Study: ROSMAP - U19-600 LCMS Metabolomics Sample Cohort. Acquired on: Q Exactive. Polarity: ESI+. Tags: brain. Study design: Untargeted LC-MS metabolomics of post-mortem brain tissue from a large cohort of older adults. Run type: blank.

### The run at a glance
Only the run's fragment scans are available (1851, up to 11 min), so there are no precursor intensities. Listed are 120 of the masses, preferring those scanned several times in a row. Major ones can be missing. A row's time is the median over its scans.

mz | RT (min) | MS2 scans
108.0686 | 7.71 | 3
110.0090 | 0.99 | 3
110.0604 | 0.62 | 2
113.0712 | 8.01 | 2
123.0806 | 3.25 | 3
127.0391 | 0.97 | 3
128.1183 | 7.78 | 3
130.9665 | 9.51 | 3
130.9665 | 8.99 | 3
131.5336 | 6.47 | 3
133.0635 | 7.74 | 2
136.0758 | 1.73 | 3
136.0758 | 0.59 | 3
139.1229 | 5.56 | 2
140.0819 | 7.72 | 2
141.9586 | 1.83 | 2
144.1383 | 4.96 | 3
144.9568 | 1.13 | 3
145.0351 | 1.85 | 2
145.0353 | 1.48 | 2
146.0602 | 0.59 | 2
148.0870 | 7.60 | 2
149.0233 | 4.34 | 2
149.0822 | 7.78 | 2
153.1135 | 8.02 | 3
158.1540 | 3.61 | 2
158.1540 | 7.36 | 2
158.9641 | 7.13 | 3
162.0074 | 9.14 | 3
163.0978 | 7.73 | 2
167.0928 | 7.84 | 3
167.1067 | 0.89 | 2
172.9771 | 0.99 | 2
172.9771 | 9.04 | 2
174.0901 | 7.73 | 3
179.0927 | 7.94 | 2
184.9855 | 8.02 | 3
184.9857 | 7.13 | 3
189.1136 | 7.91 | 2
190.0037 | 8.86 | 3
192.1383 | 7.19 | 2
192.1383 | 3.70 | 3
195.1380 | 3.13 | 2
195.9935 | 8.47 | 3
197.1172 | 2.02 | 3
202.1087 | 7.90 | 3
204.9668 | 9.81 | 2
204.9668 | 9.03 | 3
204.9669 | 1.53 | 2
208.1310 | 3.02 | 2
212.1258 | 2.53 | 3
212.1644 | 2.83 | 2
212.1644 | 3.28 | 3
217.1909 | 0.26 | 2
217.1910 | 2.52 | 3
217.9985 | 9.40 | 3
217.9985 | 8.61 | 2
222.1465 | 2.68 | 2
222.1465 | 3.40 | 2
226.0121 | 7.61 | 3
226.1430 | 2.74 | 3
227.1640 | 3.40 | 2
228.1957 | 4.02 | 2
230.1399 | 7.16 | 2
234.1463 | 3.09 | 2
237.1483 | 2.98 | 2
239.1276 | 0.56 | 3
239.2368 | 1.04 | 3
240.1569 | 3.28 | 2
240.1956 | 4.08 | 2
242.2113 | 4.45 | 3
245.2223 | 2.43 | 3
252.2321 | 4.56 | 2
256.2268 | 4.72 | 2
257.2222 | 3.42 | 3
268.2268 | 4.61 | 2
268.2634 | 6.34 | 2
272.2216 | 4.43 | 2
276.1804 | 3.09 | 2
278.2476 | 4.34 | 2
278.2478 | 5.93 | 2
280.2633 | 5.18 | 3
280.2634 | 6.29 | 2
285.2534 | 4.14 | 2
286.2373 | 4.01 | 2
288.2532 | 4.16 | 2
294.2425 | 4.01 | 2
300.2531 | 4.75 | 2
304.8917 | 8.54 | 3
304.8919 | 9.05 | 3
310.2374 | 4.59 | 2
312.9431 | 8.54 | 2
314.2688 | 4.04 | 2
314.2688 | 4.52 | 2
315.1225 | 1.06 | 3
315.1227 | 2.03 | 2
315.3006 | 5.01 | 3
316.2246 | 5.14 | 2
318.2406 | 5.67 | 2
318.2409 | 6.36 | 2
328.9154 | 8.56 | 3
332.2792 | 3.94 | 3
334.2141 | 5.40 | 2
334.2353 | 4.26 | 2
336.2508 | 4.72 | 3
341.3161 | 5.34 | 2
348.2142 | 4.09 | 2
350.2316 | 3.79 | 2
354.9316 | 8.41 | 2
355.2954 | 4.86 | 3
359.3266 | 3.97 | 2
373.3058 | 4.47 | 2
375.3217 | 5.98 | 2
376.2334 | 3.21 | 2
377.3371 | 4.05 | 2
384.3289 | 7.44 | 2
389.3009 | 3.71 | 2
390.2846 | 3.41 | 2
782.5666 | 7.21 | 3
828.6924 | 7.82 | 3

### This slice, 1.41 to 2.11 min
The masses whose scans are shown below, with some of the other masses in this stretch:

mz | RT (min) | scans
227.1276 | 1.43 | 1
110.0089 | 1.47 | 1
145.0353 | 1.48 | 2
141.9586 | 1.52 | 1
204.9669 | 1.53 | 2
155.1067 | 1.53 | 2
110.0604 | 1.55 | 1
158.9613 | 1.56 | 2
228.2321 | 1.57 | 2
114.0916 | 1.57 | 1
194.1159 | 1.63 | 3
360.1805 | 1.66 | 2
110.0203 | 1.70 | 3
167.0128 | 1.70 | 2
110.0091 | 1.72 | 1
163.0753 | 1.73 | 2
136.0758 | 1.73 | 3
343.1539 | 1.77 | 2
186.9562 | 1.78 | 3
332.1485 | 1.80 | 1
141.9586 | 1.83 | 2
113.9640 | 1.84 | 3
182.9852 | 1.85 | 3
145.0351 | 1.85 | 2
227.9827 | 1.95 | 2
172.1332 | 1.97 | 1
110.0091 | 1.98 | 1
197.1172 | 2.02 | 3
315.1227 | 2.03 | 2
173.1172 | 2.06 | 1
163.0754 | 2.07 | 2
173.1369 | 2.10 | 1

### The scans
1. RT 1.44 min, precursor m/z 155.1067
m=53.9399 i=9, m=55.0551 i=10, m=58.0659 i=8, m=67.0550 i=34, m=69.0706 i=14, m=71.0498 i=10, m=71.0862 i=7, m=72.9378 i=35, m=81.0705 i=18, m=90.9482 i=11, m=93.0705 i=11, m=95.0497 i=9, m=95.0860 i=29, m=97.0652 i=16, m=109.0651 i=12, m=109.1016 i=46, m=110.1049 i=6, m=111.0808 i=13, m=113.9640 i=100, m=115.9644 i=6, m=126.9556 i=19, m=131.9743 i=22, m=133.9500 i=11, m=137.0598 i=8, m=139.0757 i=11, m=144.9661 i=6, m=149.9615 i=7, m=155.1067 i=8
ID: The ion is C9H15O2+. (p = 1.00).
Ranked candidates:
- 5-pentyl-3H-furan-2-one, CCCCCC1=CCC(=O)O1 as [M+H]+ (5%)
- 4-oxononanoic acid, CCCCCC(=O)CCC(=O)O as [M+H-H2O]+ (5%)
- other (90%)
Peaks:
- m/z 55.0551 C4H7+
- m/z 67.0550 C5H7+ (loss of C4H8O2)
- m/z 69.0706 C5H9+ (loss of C4H6O2)
- m/z 71.0498 C4H7O+ (loss of C5H8O)
- m/z 71.0862 C5H11+ (loss of C4H4O2)
- m/z 81.0705 C6H9+ (loss of C3H6O2)
- m/z 93.0705 C7H9+ (loss of C2H6O2)
- m/z 95.0497 C6H7O+ (loss of C3H8O)
- m/z 95.0860 C7H11+ (loss of C2H4O2)
- m/z 97.0652 C6H9O+ (loss of C3H6O)
- m/z 109.0651 C7H9O+ (loss of C2H6O)
- m/z 109.1016 C8H13+ (loss of CH2O2)
- m/z 111.0808 C7H11O+ (loss of C2H4O)
- m/z 139.0757 C8H11O2+ (loss of CH4)
- m/z 155.1067 C9H15O2+ (precursor)

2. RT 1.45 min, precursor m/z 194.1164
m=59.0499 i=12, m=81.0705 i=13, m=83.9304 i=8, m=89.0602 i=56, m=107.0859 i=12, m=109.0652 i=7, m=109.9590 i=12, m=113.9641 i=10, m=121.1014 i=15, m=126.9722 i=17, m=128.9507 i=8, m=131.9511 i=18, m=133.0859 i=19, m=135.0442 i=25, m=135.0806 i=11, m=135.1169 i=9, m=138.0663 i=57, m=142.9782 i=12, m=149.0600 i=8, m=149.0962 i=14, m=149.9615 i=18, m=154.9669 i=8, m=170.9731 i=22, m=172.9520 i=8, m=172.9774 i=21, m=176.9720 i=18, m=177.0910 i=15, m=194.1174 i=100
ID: Losses from the precursor: NH3 to 177.0910, CH3NO to 149.0962, C2H7N to 149.0600, C3H9N to 135.0442. Small ions: 149.0962 C10H13O+, 138.0663 C6H8N3O+, 135.1169 C10H15+, 135.0806 C9H11O+, 133.0859 C6H13O3+, 109.0652 C7H9O+, 107.0859 C8H11+, 89.0602 C4H9O2+, 81.0705 C6H9+. Commonly read as 133.0859 (polyethylene glycol unit), 89.0602 (polyethylene glycol unit), though other structures fit. No confident formula. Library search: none.

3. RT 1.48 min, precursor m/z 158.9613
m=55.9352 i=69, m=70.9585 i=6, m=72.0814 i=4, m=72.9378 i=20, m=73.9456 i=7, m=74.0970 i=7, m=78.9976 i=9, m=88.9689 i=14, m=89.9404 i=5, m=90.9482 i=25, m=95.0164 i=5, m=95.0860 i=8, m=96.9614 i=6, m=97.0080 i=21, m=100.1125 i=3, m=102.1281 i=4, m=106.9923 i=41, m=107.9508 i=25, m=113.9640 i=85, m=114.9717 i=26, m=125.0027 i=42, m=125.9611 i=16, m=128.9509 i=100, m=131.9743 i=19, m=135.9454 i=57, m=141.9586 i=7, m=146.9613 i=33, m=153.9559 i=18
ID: Reads as salt cluster ion. (p = 0.80)

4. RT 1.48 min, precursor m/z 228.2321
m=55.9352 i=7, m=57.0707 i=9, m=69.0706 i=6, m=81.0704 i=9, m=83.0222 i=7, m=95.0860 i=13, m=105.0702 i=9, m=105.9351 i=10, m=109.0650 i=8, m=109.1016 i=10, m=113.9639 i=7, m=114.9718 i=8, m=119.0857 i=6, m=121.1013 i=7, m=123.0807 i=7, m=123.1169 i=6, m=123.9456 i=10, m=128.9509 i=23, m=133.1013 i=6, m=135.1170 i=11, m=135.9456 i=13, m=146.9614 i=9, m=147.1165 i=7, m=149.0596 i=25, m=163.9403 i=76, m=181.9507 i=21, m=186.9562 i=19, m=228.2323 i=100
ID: Tentative composition C14H30NO+. The call may need more than this one scan. Some main peaks are unassigned, so the spectrum may be mixed.

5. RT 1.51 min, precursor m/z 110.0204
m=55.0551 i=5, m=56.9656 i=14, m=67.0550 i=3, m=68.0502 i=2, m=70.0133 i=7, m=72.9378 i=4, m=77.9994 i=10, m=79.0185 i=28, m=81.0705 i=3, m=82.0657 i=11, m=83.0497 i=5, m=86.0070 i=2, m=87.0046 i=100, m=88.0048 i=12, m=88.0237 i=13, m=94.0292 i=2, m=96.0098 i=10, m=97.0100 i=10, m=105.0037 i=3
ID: Reads as inorganic or metal-containing ion. This scan alone may not settle the call. (p = 0.89)

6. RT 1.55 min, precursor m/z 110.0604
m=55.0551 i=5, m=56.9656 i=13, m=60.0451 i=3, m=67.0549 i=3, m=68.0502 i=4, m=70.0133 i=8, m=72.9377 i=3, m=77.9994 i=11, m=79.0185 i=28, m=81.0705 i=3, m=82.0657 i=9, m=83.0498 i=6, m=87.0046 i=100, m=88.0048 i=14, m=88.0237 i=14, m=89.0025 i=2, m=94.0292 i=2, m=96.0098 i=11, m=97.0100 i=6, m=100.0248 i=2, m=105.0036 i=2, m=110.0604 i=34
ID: Tentative composition C6H8NO+. May be an in-source fragment. Some main peaks are unassigned, so the spectrum may be mixed.

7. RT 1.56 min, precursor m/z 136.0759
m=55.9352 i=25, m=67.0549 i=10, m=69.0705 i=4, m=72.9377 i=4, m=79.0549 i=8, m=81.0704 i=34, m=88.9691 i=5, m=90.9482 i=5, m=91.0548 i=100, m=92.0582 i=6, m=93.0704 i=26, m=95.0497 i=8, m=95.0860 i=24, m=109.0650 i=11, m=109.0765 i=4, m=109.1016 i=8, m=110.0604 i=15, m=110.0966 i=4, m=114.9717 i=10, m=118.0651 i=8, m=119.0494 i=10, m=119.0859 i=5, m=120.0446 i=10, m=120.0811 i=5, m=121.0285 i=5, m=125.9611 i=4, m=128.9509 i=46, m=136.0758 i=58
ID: The ion is C8H10NO+. (p = 1.00).
Peaks:
- m/z 67.0549 C5H7+ (loss of C3H3NO)
- m/z 69.0705 C5H9+ (loss of C3HNO)
- m/z 79.0549 C6H7+ (loss of C2H3NO)
- m/z 81.0704 C6H9+ (loss of C2HNO)
- m/z 91.0548 C7H7+ (loss of CH3NO)
- m/z 93.0704 C7H9+ (loss of HNCO)
- m/z 95.0497 C6H7O+ (loss of C2H3N)
- m/z 109.0650 C7H9O+ (loss of HCN)
- m/z 110.0604 C6H8NO+ (loss of C2H2)
- m/z 118.0651 C8H8N+ (loss of H2O)
- m/z 119.0494 C8H7O+ (loss of NH3)
- m/z 120.0446 C7H6NO+ (loss of CH4)
- m/z 136.0758 C8H10NO+ (precursor)

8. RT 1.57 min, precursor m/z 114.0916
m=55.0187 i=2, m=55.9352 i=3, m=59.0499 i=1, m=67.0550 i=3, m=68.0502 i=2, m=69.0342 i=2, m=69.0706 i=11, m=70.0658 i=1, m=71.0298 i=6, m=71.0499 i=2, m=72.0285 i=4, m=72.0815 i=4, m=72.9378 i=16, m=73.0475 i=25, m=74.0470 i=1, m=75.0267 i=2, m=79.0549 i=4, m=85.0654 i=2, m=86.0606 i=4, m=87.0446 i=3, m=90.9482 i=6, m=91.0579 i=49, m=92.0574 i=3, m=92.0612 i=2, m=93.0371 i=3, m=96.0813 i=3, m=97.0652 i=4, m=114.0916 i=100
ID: The ion is C6H12NO+.

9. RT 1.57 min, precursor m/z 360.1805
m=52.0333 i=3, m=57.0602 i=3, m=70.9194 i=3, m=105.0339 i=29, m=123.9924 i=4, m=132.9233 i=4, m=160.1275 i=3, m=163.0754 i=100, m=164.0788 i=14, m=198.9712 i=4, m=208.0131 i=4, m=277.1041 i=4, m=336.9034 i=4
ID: Candidate ion formulas, none certain: C20H26NO5+ 0.56. If C20H26NO5+: fragment formulas: 163.0754 C10H11O2+, 105.0339 C7H5O+. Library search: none.

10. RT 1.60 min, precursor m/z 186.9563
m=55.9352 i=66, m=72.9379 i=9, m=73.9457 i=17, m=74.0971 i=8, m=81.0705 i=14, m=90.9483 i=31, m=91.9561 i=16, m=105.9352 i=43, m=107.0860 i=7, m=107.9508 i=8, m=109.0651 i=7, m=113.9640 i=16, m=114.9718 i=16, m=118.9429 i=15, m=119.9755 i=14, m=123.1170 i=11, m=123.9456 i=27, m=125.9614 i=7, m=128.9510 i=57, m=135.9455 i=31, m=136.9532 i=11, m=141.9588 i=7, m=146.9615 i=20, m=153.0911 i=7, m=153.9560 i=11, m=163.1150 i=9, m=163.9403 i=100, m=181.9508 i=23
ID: Reads as inorganic or metal-containing ion. (p = 0.80)

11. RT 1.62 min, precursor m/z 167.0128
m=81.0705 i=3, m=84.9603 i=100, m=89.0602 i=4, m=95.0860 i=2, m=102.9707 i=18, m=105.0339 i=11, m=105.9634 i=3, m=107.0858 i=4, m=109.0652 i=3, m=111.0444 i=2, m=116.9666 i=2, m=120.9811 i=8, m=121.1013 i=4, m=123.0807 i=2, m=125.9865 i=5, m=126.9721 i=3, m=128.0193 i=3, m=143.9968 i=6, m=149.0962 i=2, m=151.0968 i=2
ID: Reads as inorganic or metal-containing ion. (p = 0.80)

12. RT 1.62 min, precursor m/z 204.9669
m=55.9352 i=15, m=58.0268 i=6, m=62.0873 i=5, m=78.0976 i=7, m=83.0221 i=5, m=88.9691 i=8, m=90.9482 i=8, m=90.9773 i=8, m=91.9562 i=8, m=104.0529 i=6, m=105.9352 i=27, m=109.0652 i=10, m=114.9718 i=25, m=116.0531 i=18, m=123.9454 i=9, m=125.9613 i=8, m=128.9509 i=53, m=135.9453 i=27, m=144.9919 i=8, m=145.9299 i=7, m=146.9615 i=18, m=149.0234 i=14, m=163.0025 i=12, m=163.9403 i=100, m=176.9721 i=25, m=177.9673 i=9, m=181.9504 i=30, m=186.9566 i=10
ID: Reads as inorganic or metal-containing ion. (p = 0.80)

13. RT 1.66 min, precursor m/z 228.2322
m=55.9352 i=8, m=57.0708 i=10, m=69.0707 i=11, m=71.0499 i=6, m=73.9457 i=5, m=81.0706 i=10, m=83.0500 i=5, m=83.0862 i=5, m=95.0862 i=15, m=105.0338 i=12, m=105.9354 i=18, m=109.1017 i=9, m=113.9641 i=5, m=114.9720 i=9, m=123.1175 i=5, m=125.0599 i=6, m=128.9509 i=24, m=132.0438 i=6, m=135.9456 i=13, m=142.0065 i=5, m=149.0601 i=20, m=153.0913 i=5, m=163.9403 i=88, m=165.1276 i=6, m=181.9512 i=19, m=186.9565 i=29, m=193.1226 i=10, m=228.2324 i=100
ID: Tentative composition C14H30NO+. Some main peaks are unassigned, so the spectrum may be mixed.

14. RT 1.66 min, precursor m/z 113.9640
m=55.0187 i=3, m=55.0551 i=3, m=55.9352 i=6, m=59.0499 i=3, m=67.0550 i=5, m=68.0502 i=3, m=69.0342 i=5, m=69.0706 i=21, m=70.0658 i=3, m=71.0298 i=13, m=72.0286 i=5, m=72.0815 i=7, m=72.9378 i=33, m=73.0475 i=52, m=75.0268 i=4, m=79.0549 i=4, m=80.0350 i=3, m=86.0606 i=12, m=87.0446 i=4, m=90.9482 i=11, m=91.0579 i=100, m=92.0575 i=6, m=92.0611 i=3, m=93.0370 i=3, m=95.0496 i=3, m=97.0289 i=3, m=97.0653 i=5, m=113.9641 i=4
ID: No confident formula. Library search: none.

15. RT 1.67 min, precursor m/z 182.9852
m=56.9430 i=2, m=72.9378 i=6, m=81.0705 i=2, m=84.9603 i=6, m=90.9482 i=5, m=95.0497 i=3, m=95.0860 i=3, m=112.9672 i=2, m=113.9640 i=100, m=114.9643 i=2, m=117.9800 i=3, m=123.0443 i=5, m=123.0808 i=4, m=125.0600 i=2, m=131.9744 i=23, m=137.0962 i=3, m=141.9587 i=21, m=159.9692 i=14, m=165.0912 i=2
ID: Reads as inorganic or metal-containing ion. (p = 0.80)

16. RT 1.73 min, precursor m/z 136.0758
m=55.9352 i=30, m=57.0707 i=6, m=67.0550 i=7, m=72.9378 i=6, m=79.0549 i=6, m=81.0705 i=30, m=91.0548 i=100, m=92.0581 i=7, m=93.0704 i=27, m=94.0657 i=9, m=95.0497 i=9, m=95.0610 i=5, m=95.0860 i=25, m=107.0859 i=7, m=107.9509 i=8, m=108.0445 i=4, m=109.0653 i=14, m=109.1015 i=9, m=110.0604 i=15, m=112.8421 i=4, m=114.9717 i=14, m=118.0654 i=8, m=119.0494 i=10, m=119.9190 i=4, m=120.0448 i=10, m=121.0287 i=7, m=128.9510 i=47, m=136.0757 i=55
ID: The ion is C8H10NO+. (p = 1.00).
Peaks:
- m/z 67.0550 C5H7+ (loss of C3H3NO)
- m/z 79.0549 C6H7+ (loss of C2H3NO)
- m/z 81.0705 C6H9+ (loss of C2HNO)
- m/z 91.0548 C7H7+ (loss of CH3NO)
- m/z 93.0704 C7H9+ (loss of HNCO)
- m/z 94.0657 C6H8N+ (loss of C2H2O)
- m/z 95.0497 C6H7O+ (loss of C2H3N)
- m/z 109.0653 C7H9O+ (loss of HCN)
- m/z 110.0604 C6H8NO+ (loss of C2H2)
- m/z 118.0654 C8H8N+ (loss of H2O)
- m/z 119.0494 C8H7O+ (loss of NH3)
- m/z 120.0448 C7H6NO+ (loss of CH4)
- m/z 136.0757 C8H10NO+ (precursor)

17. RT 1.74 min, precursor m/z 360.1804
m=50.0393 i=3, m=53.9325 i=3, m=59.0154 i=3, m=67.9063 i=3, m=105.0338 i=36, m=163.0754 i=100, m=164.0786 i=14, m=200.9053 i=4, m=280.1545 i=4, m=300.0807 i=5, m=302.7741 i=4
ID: [M+NH4]+ of C20H22O5; best candidate, uncertain: Di(propylene glycol) dibenzoate, CC(COCC(C)OC(=O)c1ccccc1)OC(=O)c1ccccc1. (p = 0.62). Class: Benzene and substituted derivatives.
Ranked candidates for C20H22O5 [M+NH4]+:
- Di(propylene glycol) dibenzoate, CC(COCC(C)OC(=O)c1ccccc1)OC(=O)c1ccccc1 (62%)
- 2-(2-benzoyloxypropoxy)propyl benzoate, CC(COC(=O)c1ccccc1)OCC(C)OC(=O)c1ccccc1 (14%)
- 2-(1-benzoyloxypropan-2-yloxy)propyl benzoate, CC(COC(=O)c1ccccc1)OC(C)COC(=O)c1ccccc1 (6%)
- 3-(3-benzoyloxypropoxy)propyl benzoate, O=C(OCCCOCCCOC(=O)c1ccccc1)c1ccccc1 (4%)
- other (14%)
Peaks:
- m/z 105.0338 C7H5O+
- m/z 163.0754 C10H11O2+
- m/z 280.1545 C15H22NO4+ (loss of C5H4O)

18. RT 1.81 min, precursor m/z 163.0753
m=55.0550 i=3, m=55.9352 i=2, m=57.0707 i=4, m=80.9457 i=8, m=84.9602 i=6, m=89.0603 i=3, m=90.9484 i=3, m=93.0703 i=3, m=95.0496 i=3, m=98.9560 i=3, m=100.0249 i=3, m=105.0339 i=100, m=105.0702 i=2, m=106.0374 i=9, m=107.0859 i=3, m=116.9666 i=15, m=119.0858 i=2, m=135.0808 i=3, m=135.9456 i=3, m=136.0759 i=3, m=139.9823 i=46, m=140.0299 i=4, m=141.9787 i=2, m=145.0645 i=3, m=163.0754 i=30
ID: The ion is C10H11O2+. May be an in-source fragment. (p = 1.00).
Peaks:
- m/z 105.0339 C7H5O+ (loss of C3H6O)
- m/z 163.0754 C10H11O2+ (precursor)

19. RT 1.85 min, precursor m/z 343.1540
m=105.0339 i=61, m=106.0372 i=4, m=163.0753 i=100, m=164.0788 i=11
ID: [M+H]+ of C20H22O5; best candidate, uncertain: Di(propylene glycol) dibenzoate, CC(COCC(C)OC(=O)c1ccccc1)OC(=O)c1ccccc1. (p = 0.61).
Ranked candidates for C20H22O5 [M+H]+:
- Di(propylene glycol) dibenzoate, CC(COCC(C)OC(=O)c1ccccc1)OC(=O)c1ccccc1 (61%)
- 2-(2-benzoyloxypropoxy)propyl benzoate, CC(COC(=O)c1ccccc1)OCC(C)OC(=O)c1ccccc1 (11%)
- 3-(3-benzoyloxypropoxy)propyl benzoate, O=C(OCCCOCCCOC(=O)c1ccccc1)c1ccccc1 (10%)
- 2-(1-benzoyloxypropan-2-yloxy)propyl benzoate, CC(COC(=O)c1ccccc1)OC(C)COC(=O)c1ccccc1 (9%)
- other (9%)
Peaks:
- m/z 105.0339 C7H5O+
- m/z 163.0753 C10H11O2+

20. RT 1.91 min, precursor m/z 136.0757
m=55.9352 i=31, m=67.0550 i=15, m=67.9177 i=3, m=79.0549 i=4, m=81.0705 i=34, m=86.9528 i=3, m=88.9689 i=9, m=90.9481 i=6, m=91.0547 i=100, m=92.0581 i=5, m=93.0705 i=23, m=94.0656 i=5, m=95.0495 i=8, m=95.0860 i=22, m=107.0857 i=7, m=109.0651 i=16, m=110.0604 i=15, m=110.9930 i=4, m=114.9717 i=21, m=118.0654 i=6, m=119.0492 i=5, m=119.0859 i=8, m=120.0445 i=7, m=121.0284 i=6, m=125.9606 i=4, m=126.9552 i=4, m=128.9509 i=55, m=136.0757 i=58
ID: The ion is C8H10NO+. (p = 1.00).
Peaks:
- m/z 67.0550 C5H7+ (loss of C3H3NO)
- m/z 79.0549 C6H7+ (loss of C2H3NO)
- m/z 81.0705 C6H9+ (loss of C2HNO)
- m/z 91.0547 C7H7+ (loss of CH3NO)
- m/z 93.0705 C7H9+ (loss of HNCO)
- m/z 94.0656 C6H8N+ (loss of C2H2O)
- m/z 95.0495 C6H7O+ (loss of C2H3N)
- m/z 109.0651 C7H9O+ (loss of HCN)
- m/z 110.0604 C6H8NO+ (loss of C2H2)
- m/z 118.0654 C8H8N+ (loss of H2O)
- m/z 119.0492 C8H7O+ (loss of NH3)
- m/z 120.0445 C7H6NO+ (loss of CH4)
- m/z 136.0757 C8H10NO+ (precursor)

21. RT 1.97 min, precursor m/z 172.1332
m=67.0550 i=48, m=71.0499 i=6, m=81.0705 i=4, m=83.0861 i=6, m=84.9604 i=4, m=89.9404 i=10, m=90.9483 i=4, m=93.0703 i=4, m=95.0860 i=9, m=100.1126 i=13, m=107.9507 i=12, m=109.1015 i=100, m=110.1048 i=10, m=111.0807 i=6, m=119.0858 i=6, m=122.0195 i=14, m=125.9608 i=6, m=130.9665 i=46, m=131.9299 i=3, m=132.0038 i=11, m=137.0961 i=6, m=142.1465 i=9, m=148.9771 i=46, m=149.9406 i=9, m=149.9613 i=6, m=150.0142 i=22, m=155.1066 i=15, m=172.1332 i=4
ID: Likely formula C9H14O2 ([M+NH4]+, ion C9H18NO2+). (p = 0.93).
Peaks:
- m/z 67.0550 C5H7+
- m/z 71.0499 C4H7O+
- m/z 81.0705 C6H9+ (loss of C3H9NO2)
- m/z 83.0861 C6H11+ (loss of C3H7NO2)
- m/z 95.0860 C7H11+ (loss of C2H7NO2)
- m/z 109.1015 C8H13+ (loss of CH5NO2)
- m/z 111.0807 C7H11O+ (loss of C2H7NO)
- m/z 119.0858 C9H11+ (loss of 2 H2O + NH3)
- m/z 137.0961 C9H13O+ (loss of H2O + NH3)
- m/z 155.1066 C9H15O2+ (loss of NH3)
- m/z 172.1332 C9H18NO2+ (precursor)

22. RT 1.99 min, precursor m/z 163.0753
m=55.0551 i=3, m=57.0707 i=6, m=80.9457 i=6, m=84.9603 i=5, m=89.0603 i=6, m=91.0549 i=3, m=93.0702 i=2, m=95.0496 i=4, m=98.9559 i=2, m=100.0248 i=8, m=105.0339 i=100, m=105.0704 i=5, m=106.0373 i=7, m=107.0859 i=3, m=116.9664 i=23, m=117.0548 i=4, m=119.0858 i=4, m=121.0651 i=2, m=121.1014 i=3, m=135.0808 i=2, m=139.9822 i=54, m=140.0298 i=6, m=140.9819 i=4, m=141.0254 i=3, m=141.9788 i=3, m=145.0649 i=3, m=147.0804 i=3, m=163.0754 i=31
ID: The ion is C10H11O2+. May be an in-source fragment. (p = 0.92).
Peaks:
- m/z 105.0339 C7H5O+ (loss of C3H6O)
- m/z 105.0704 C8H9+ (loss of C2H2O2)
- m/z 163.0754 C10H11O2+ (precursor)

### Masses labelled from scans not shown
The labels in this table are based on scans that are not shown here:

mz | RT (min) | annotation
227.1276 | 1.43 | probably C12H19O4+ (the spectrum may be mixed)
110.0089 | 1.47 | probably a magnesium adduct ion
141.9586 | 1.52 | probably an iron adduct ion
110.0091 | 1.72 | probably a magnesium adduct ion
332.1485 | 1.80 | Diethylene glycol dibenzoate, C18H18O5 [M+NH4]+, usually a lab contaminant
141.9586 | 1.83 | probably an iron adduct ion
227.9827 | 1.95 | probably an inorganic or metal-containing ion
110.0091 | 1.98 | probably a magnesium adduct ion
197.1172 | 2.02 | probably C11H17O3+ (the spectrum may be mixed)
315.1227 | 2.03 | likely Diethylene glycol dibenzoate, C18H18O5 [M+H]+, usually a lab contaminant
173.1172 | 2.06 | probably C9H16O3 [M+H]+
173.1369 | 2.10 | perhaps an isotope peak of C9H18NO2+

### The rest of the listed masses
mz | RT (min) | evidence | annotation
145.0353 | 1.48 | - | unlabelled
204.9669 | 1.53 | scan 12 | probably an inorganic or metal-containing ion
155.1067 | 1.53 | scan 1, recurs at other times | C9H15O2+ (perhaps background, or a peak's tail)
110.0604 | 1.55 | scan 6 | tentatively C6H8NO+ (the spectrum may be mixed)
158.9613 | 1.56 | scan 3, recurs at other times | probably a salt cluster ion (perhaps background, or a peak's tail)
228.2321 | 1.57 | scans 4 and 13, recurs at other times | tentatively C14H30NO+ (the spectrum may be mixed) (perhaps background, or a peak's tail)
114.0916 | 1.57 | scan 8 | probably C6H12NO+
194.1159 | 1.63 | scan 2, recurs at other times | unlabelled (perhaps background, or a peak's tail)
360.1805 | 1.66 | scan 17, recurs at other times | tentatively Di(propylene glycol) dibenzoate, C20H22O5 [M+NH4]+, usually a lab contaminant (perhaps background, or a peak's tail)
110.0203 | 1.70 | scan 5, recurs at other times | probably an inorganic or metal-containing ion (perhaps background, or a peak's tail)
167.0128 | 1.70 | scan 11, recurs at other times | probably an inorganic or metal-containing ion (perhaps background, or a peak's tail)
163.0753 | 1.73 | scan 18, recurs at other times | C10H11O2+ (perhaps background, or a peak's tail)
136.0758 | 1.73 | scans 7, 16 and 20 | C8H10NO+
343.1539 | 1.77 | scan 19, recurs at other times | tentatively Di(propylene glycol) dibenzoate, C20H22O5 [M+H]+, usually a lab contaminant (perhaps background, or a peak's tail)
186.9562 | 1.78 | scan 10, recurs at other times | probably an inorganic or metal-containing ion (perhaps background, or a peak's tail)
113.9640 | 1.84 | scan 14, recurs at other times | unlabelled (perhaps background, or a peak's tail)
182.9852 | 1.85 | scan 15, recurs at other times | probably an inorganic or metal-containing ion (perhaps background, or a peak's tail)
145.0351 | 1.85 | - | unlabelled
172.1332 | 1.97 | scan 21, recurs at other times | probably C9H14O2 [M+NH4]+ (perhaps background, or a peak's tail)
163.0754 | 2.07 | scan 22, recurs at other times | C10H11O2+ (perhaps background, or a peak's tail)